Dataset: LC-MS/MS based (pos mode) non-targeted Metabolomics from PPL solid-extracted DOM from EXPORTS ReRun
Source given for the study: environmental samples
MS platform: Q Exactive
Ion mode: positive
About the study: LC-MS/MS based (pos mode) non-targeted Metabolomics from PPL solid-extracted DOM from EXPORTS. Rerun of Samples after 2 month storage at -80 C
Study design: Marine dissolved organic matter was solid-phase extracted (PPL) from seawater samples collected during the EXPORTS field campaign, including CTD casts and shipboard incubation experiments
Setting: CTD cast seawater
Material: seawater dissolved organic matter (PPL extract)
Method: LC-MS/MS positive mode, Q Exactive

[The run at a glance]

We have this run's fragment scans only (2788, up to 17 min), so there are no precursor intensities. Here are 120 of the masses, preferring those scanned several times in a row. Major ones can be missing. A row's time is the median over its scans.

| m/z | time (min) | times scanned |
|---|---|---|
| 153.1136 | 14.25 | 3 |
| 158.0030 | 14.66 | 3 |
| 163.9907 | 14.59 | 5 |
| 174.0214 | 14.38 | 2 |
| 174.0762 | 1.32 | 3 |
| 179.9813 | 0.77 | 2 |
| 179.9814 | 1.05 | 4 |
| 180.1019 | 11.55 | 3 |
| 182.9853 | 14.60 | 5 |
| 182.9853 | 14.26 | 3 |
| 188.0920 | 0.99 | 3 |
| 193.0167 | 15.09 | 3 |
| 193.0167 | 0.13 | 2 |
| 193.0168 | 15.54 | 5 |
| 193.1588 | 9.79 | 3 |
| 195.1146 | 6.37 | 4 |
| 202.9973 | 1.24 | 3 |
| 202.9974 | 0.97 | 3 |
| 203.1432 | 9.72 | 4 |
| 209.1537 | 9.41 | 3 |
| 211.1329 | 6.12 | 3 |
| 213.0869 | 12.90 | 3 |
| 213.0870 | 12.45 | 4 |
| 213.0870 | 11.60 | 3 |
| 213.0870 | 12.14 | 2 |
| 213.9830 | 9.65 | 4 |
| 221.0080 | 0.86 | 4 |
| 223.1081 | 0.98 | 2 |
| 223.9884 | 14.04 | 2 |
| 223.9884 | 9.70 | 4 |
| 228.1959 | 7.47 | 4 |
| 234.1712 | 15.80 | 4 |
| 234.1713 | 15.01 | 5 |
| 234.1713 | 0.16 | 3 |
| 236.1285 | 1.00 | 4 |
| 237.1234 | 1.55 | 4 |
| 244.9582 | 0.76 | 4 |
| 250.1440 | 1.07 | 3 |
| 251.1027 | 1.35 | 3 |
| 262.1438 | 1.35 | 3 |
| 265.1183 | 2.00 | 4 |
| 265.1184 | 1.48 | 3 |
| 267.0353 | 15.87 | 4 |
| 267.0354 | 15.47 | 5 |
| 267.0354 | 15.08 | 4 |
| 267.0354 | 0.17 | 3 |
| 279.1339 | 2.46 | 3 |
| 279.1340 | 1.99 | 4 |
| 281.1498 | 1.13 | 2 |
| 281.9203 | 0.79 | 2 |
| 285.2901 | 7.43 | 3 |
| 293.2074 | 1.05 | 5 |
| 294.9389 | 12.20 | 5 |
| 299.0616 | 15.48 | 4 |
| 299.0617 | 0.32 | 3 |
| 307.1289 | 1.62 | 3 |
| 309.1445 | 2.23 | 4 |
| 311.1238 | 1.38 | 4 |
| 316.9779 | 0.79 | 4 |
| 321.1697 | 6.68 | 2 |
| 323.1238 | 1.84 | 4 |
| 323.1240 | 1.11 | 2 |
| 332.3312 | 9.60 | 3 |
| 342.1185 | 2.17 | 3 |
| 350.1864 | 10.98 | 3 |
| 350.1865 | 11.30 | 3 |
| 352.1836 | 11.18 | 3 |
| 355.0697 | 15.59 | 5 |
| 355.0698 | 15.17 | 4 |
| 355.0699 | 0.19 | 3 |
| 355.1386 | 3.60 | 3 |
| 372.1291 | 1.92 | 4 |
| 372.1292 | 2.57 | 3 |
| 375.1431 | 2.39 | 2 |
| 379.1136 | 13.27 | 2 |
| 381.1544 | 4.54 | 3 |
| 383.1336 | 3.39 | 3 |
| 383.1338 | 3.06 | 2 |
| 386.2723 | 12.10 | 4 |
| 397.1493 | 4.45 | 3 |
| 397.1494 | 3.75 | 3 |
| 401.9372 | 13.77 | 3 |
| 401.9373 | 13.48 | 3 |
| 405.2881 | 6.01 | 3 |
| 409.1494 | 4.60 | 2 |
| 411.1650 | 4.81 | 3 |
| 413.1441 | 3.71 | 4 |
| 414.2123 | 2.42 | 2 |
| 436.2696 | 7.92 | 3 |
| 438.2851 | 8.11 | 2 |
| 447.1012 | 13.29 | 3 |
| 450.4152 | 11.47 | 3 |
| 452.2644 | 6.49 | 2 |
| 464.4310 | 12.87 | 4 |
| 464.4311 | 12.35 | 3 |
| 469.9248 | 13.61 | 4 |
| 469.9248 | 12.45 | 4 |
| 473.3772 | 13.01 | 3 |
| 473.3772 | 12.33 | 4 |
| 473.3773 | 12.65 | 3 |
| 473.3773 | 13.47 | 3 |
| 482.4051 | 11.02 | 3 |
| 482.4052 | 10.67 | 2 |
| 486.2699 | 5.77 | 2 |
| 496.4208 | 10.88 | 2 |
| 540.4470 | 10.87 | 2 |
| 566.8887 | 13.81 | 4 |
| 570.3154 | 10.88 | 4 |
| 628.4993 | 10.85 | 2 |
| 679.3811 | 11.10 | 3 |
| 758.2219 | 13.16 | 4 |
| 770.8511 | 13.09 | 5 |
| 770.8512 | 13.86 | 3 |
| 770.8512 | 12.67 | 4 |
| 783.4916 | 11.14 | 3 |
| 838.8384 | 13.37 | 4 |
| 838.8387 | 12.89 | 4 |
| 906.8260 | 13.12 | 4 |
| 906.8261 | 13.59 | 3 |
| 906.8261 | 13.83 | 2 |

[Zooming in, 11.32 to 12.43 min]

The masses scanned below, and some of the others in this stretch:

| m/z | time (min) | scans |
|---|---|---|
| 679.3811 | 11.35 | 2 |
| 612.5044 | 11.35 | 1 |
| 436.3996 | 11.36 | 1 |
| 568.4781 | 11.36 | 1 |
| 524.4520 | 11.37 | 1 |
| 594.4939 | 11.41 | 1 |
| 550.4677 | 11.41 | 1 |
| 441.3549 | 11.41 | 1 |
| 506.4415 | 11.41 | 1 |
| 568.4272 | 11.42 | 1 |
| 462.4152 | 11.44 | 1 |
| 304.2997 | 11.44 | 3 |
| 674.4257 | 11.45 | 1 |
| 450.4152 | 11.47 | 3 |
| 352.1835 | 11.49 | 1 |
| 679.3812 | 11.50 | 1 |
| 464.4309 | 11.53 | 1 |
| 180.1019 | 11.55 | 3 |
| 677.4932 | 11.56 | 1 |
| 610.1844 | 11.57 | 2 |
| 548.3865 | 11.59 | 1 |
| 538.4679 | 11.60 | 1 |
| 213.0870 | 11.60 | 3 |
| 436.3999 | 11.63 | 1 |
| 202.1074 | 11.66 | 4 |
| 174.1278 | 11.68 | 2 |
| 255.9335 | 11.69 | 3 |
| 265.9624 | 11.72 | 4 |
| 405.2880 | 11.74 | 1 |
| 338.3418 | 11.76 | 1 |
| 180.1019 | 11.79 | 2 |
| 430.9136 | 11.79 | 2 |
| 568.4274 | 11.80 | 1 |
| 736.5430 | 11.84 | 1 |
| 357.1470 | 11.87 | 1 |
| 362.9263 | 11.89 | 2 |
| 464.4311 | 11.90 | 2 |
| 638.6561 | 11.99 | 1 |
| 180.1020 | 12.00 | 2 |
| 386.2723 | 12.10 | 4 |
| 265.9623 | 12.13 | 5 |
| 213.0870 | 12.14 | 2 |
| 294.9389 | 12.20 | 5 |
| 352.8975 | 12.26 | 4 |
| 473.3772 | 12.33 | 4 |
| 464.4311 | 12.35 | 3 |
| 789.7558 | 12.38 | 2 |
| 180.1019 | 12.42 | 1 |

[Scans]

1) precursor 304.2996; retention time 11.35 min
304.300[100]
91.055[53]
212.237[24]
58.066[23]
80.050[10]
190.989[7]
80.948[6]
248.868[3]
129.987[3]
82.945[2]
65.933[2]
[M]+ of C21H38N; a weak lead is Benzododecinium, CCCCCCCCCCCC[N+](C)(C)Cc1ccccc1 or something close to it. Confidence 0.68.
Peak assignments: 58.066 = C3H8N+; 80.050 = C5H6N+; 91.055 = C7H7+; 212.237 = C14H30N+ loss of C7H8; 304.300 = C21H38N+ (precursor)

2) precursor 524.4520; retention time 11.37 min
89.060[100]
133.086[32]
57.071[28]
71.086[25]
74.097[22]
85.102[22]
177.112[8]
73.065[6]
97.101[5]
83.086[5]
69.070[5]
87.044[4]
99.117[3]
The ion is C28H62NO7+. Confidence 0.99. Class: Organooxygen compounds.
Peak assignments: 57.071 = C4H9+; 69.070 = C5H9+; 71.086 = C5H11+; 73.065 = C4H9O+; 83.086 = C6H11+; 85.102 = C6H13+; 97.101 = C7H13+

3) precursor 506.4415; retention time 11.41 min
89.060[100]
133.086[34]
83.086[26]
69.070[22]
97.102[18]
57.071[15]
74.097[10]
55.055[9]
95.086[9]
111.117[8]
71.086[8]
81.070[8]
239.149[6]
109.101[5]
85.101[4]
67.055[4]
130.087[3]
The ion is C28H60NO6+. Confidence 1.00. Class: Organooxygen compounds.
Peak assignments: 55.055 = C4H7+; 57.071 = C4H9+; 67.055 = C5H7+; 69.070 = C5H9+; 71.086 = C5H11+; 81.070 = C6H9+; 83.086 = C6H11+; 85.101 = C6H13+; 95.086 = C7H11+; 97.102 = C7H13+; 109.101 = C8H13+; 111.117 = C8H15+; 239.149 = C10H23O6+

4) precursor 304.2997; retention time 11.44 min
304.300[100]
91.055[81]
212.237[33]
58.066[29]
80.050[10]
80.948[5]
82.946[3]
[M]+ of C21H38N; a weak lead is Benzododecinium, CCCCCCCCCCCC[N+](C)(C)Cc1ccccc1 or something close to it. Confidence 0.68.
Peak assignments: 58.066 = C3H8N+; 80.050 = C5H6N+; 91.055 = C7H7+; 212.237 = C14H30N+ loss of C7H8; 304.300 = C21H38N+ (precursor)

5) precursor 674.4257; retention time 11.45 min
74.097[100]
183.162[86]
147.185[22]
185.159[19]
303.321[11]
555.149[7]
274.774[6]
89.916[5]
By mass alone: 74.097 C4H12N+. Formula candidates: C38H60NO9+, score 0.30.

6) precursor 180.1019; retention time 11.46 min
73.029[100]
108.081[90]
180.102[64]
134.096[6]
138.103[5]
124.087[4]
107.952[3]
The ion is C10H14NO2+. Confidence 1.00.
Peak assignments: 73.029 = C3H5O2+ loss of C7H9N; 108.081 = C7H10N+ loss of C3H4O2; 134.096 = C9H12N+ loss of CH2O2; 180.102 = C10H14NO2+ (precursor)
Structure candidates for C10H13NO2 [M+H]+, most likely first: 3-hydroxy-N-(4-methylphenyl)propanamide, Cc1ccc(NC(=O)CCO)cc1: 7%; 5-(3-hydroxypropionyl)-2,3-dihydro-1H-pyrrolizine, O=C(CCO)c1ccc2n1CCC2: 3%; other: 90%

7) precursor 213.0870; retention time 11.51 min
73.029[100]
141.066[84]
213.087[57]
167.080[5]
Ion C9H13N2O4+, likely [M+H]+ of C9H12N2O4; structure open. Confidence 0.84.
Peak assignments: 73.029 = C3H5O2+ loss of C6H8N2O2; 141.066 = C6H9N2O2+ loss of C3H4O2; 213.087 = C9H13N2O4+ (precursor)
Structure candidates for C9H12N2O4 [M+H]+, most likely first: 3-[3-(2-carboxyethyl)imidazol-3-ium-1-yl]propanoic acid, O=C([O-])CC[n+]1ccn(CCC(=O)O)c1: 15%; other: 85%

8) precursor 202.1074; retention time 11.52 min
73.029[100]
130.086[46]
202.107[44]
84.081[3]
The ion is C9H16NO4+. Confidence 0.99. Class: Carboxylic acids and derivatives.
Peak assignments: 73.029 = C3H5O2+ loss of C6H11NO2; 130.086 = C6H12NO2+ loss of C3H4O2; 202.107 = C9H16NO4+ (precursor)

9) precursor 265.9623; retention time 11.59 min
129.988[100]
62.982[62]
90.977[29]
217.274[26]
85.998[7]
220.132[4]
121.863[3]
Reads as inorganic or metal-containing ion. Confidence 0.80.

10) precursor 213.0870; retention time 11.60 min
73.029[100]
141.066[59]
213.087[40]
Ion C9H13N2O4+, likely [M+H]+ of C9H12N2O4; structure open. Confidence 0.84.
Peak assignments: 73.029 = C3H5O2+ loss of C6H8N2O2; 141.066 = C6H9N2O2+ loss of C3H4O2; 213.087 = C9H13N2O4+ (precursor)
Structure candidates for C9H12N2O4 [M+H]+, most likely first: 3-[3-(2-carboxyethyl)imidazol-3-ium-1-yl]propanoic acid, O=C([O-])CC[n+]1ccn(CCC(=O)O)c1: 15%; other: 85%

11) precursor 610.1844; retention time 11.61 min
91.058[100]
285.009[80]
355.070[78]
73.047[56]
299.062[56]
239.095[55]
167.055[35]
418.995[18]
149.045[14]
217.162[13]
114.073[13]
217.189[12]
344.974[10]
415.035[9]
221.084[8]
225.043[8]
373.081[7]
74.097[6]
Reads as siloxane background ion. Confidence 0.95.

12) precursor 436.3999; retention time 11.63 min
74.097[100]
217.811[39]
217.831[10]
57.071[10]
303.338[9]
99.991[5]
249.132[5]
Tentative composition C24H54NO5+. Confidence 0.86. Class: Organooxygen compounds. A better scan would help confirm this.
Peak assignments: 57.071 = C4H9+

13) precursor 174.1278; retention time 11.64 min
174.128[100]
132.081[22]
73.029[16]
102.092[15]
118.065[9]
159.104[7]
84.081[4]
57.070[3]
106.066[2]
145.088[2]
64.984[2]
Tentatively 2,2,4-Trimethyl-1,2-dihydroquinoline, CC1=CC(C)(C)Nc2ccccc21 (C12H15N, [M+H]+). The call may need more than this one scan. Confidence 0.51.
Peak assignments: 57.070 = C4H9+ loss of C8H7N; 84.081 = C5H10N+ loss of C7H6; 106.066 = C7H8N+ loss of C5H8; 118.065 = C8H8N+ loss of C4H8; 132.081 = C9H10N+ loss of C3H6; 159.104 = C11H13N+•; 174.128 = C12H16N+ (precursor)
Structure candidates for C12H15N [M+H]+, most likely first: 2,2,4-Trimethyl-1,2-dihydroquinoline, CC1=CC(C)(C)Nc2ccccc21: 51%; other: 49%

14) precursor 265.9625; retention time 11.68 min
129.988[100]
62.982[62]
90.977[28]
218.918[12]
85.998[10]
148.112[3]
Reads as inorganic or metal-containing ion. Confidence 0.80.

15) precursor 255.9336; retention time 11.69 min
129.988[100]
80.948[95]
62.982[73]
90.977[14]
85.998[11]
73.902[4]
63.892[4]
Reads as inorganic or metal-containing ion. Confidence 0.80.

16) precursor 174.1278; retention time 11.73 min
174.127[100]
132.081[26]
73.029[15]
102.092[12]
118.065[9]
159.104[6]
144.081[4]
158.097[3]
[M+H]+ of C12H15N, probably 2,2,4-Trimethyl-1,2-dihydroquinoline, CC1=CC(C)(C)Nc2ccccc21. Confidence 0.76. Class: Quinolines and derivatives.
Peak assignments: 118.065 = C8H8N+ loss of C4H8; 132.081 = C9H10N+ loss of C3H6; 144.081 = C10H10N+ loss of C2H6; 158.097 = C11H12N+ loss of CH4; 159.104 = C11H13N+•; 174.127 = C12H16N+ (precursor)
Structure candidates for C12H15N [M+H]+, most likely first: 2,2,4-Trimethyl-1,2-dihydroquinoline, CC1=CC(C)(C)Nc2ccccc21: 76%; other: 24%

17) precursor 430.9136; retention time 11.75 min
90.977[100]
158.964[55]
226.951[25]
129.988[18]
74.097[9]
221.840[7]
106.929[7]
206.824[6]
Reads as salt cluster ion. Confidence 0.84.

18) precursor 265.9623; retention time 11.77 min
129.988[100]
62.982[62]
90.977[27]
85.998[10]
Reads as inorganic or metal-containing ion. Confidence 0.80.

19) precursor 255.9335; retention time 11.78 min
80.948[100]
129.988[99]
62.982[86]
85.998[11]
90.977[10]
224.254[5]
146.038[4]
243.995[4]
Reads as inorganic or metal-containing ion. Confidence 0.80.

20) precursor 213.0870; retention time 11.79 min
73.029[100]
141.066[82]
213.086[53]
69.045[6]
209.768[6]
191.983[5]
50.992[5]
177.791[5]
The ion is C9H13N2O4+. Confidence 0.98.
Peak assignments: 69.045 = C3H5N2+ loss of C6H8O4; 73.029 = C3H5O2+ loss of C6H8N2O2; 141.066 = C6H9N2O2+ loss of C3H4O2; 213.086 = C9H13N2O4+ (precursor)

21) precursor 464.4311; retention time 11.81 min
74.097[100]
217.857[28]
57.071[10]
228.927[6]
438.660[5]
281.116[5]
The ion is C26H58NO5+. Confidence 0.96. Class: Organooxygen compounds. A better scan would help confirm this.
Peak assignments: 57.071 = C4H9+

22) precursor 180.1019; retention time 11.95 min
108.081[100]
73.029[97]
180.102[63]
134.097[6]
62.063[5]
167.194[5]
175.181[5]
The ion is C10H14NO2+. Confidence 1.00.
Peak assignments: 73.029 = C3H5O2+ loss of C7H9N; 108.081 = C7H10N+ loss of C3H4O2; 134.097 = C9H12N+ loss of CH2O2; 180.102 = C10H14NO2+ (precursor)
Structure candidates for C10H13NO2 [M+H]+, most likely first: 3-hydroxy-N-(4-methylphenyl)propanamide, Cc1ccc(NC(=O)CCO)cc1: 7%; 5-(3-hydroxypropionyl)-2,3-dihydro-1H-pyrrolizine, O=C(CCO)c1ccc2n1CCC2: 3%; other: 90%

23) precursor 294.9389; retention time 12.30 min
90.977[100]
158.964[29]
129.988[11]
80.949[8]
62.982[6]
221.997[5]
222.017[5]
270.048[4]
Reads as salt cluster ion. Confidence 0.80.

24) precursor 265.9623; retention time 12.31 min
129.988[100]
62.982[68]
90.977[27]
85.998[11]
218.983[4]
Reads as inorganic or metal-containing ion. Confidence 0.80.

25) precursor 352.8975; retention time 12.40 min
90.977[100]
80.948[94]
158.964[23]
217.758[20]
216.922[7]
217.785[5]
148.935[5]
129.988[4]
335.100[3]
Reads as inorganic or metal-containing ion. Confidence 0.80.

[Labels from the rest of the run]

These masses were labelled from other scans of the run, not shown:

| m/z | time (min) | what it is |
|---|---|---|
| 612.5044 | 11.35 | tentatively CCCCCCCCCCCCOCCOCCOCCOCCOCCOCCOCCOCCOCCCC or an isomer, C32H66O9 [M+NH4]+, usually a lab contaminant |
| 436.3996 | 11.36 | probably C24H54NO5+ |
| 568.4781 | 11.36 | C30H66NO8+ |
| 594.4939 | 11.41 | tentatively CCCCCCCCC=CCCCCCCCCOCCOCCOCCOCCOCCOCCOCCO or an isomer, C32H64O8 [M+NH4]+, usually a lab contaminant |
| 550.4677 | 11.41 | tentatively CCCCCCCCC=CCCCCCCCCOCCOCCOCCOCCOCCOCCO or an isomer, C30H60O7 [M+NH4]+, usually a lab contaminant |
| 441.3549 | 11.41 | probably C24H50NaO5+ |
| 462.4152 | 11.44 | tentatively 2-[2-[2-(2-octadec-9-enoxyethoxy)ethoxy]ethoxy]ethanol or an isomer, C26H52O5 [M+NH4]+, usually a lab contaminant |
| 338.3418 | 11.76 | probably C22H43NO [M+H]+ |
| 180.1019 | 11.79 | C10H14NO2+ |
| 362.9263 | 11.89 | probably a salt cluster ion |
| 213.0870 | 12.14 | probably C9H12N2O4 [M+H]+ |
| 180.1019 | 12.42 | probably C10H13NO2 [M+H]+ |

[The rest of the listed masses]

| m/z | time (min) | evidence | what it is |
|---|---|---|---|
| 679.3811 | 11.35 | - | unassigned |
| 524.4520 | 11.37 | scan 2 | C28H62NO7+ |
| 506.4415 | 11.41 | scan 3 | C28H60NO6+ |
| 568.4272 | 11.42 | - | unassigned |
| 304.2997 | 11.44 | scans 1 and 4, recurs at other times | tentatively Benzododecinium or an isomer, C21H38N [M]+, usually a lab contaminant (perhaps background, or a peak's tail) |
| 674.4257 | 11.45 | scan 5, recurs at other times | unassigned (perhaps background, or a peak's tail) |
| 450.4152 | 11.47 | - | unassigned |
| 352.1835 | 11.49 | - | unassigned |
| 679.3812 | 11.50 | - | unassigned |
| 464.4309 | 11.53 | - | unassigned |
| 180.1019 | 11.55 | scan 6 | C10H14NO2+ |
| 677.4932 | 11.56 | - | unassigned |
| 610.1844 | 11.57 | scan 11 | probably a siloxane background ion |
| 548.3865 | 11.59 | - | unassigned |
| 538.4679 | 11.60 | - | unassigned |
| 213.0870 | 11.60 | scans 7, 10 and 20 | probably C9H12N2O4 [M+H]+ |
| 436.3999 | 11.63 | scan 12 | tentatively C24H54NO5+ |
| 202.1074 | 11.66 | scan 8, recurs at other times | C9H16NO4+ (perhaps background, or a peak's tail) |
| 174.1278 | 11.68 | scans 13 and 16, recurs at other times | likely 2,2,4-Trimethyl-1,2-dihydroquinoline, C12H15N [M+H]+, usually a lab contaminant (perhaps background, or a peak's tail) |
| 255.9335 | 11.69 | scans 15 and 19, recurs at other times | probably an inorganic or metal-containing ion (perhaps background, or a peak's tail) |
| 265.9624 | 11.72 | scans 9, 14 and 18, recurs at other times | probably an inorganic or metal-containing ion (perhaps background, or a peak's tail) |
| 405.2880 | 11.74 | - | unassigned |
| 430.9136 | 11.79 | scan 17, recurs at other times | probably a salt cluster ion (perhaps background, or a peak's tail) |
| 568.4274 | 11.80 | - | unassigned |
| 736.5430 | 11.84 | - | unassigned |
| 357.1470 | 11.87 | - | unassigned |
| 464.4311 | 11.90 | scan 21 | probably C26H58NO5+ |
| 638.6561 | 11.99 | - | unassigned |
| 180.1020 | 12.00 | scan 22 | C10H14NO2+ |
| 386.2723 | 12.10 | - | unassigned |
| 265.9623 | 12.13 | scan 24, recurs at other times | probably an inorganic or metal-containing ion (perhaps background, or a peak's tail) |
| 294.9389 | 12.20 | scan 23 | probably a salt cluster ion |
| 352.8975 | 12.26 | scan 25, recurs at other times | probably an inorganic or metal-containing ion (perhaps background, or a peak's tail) |
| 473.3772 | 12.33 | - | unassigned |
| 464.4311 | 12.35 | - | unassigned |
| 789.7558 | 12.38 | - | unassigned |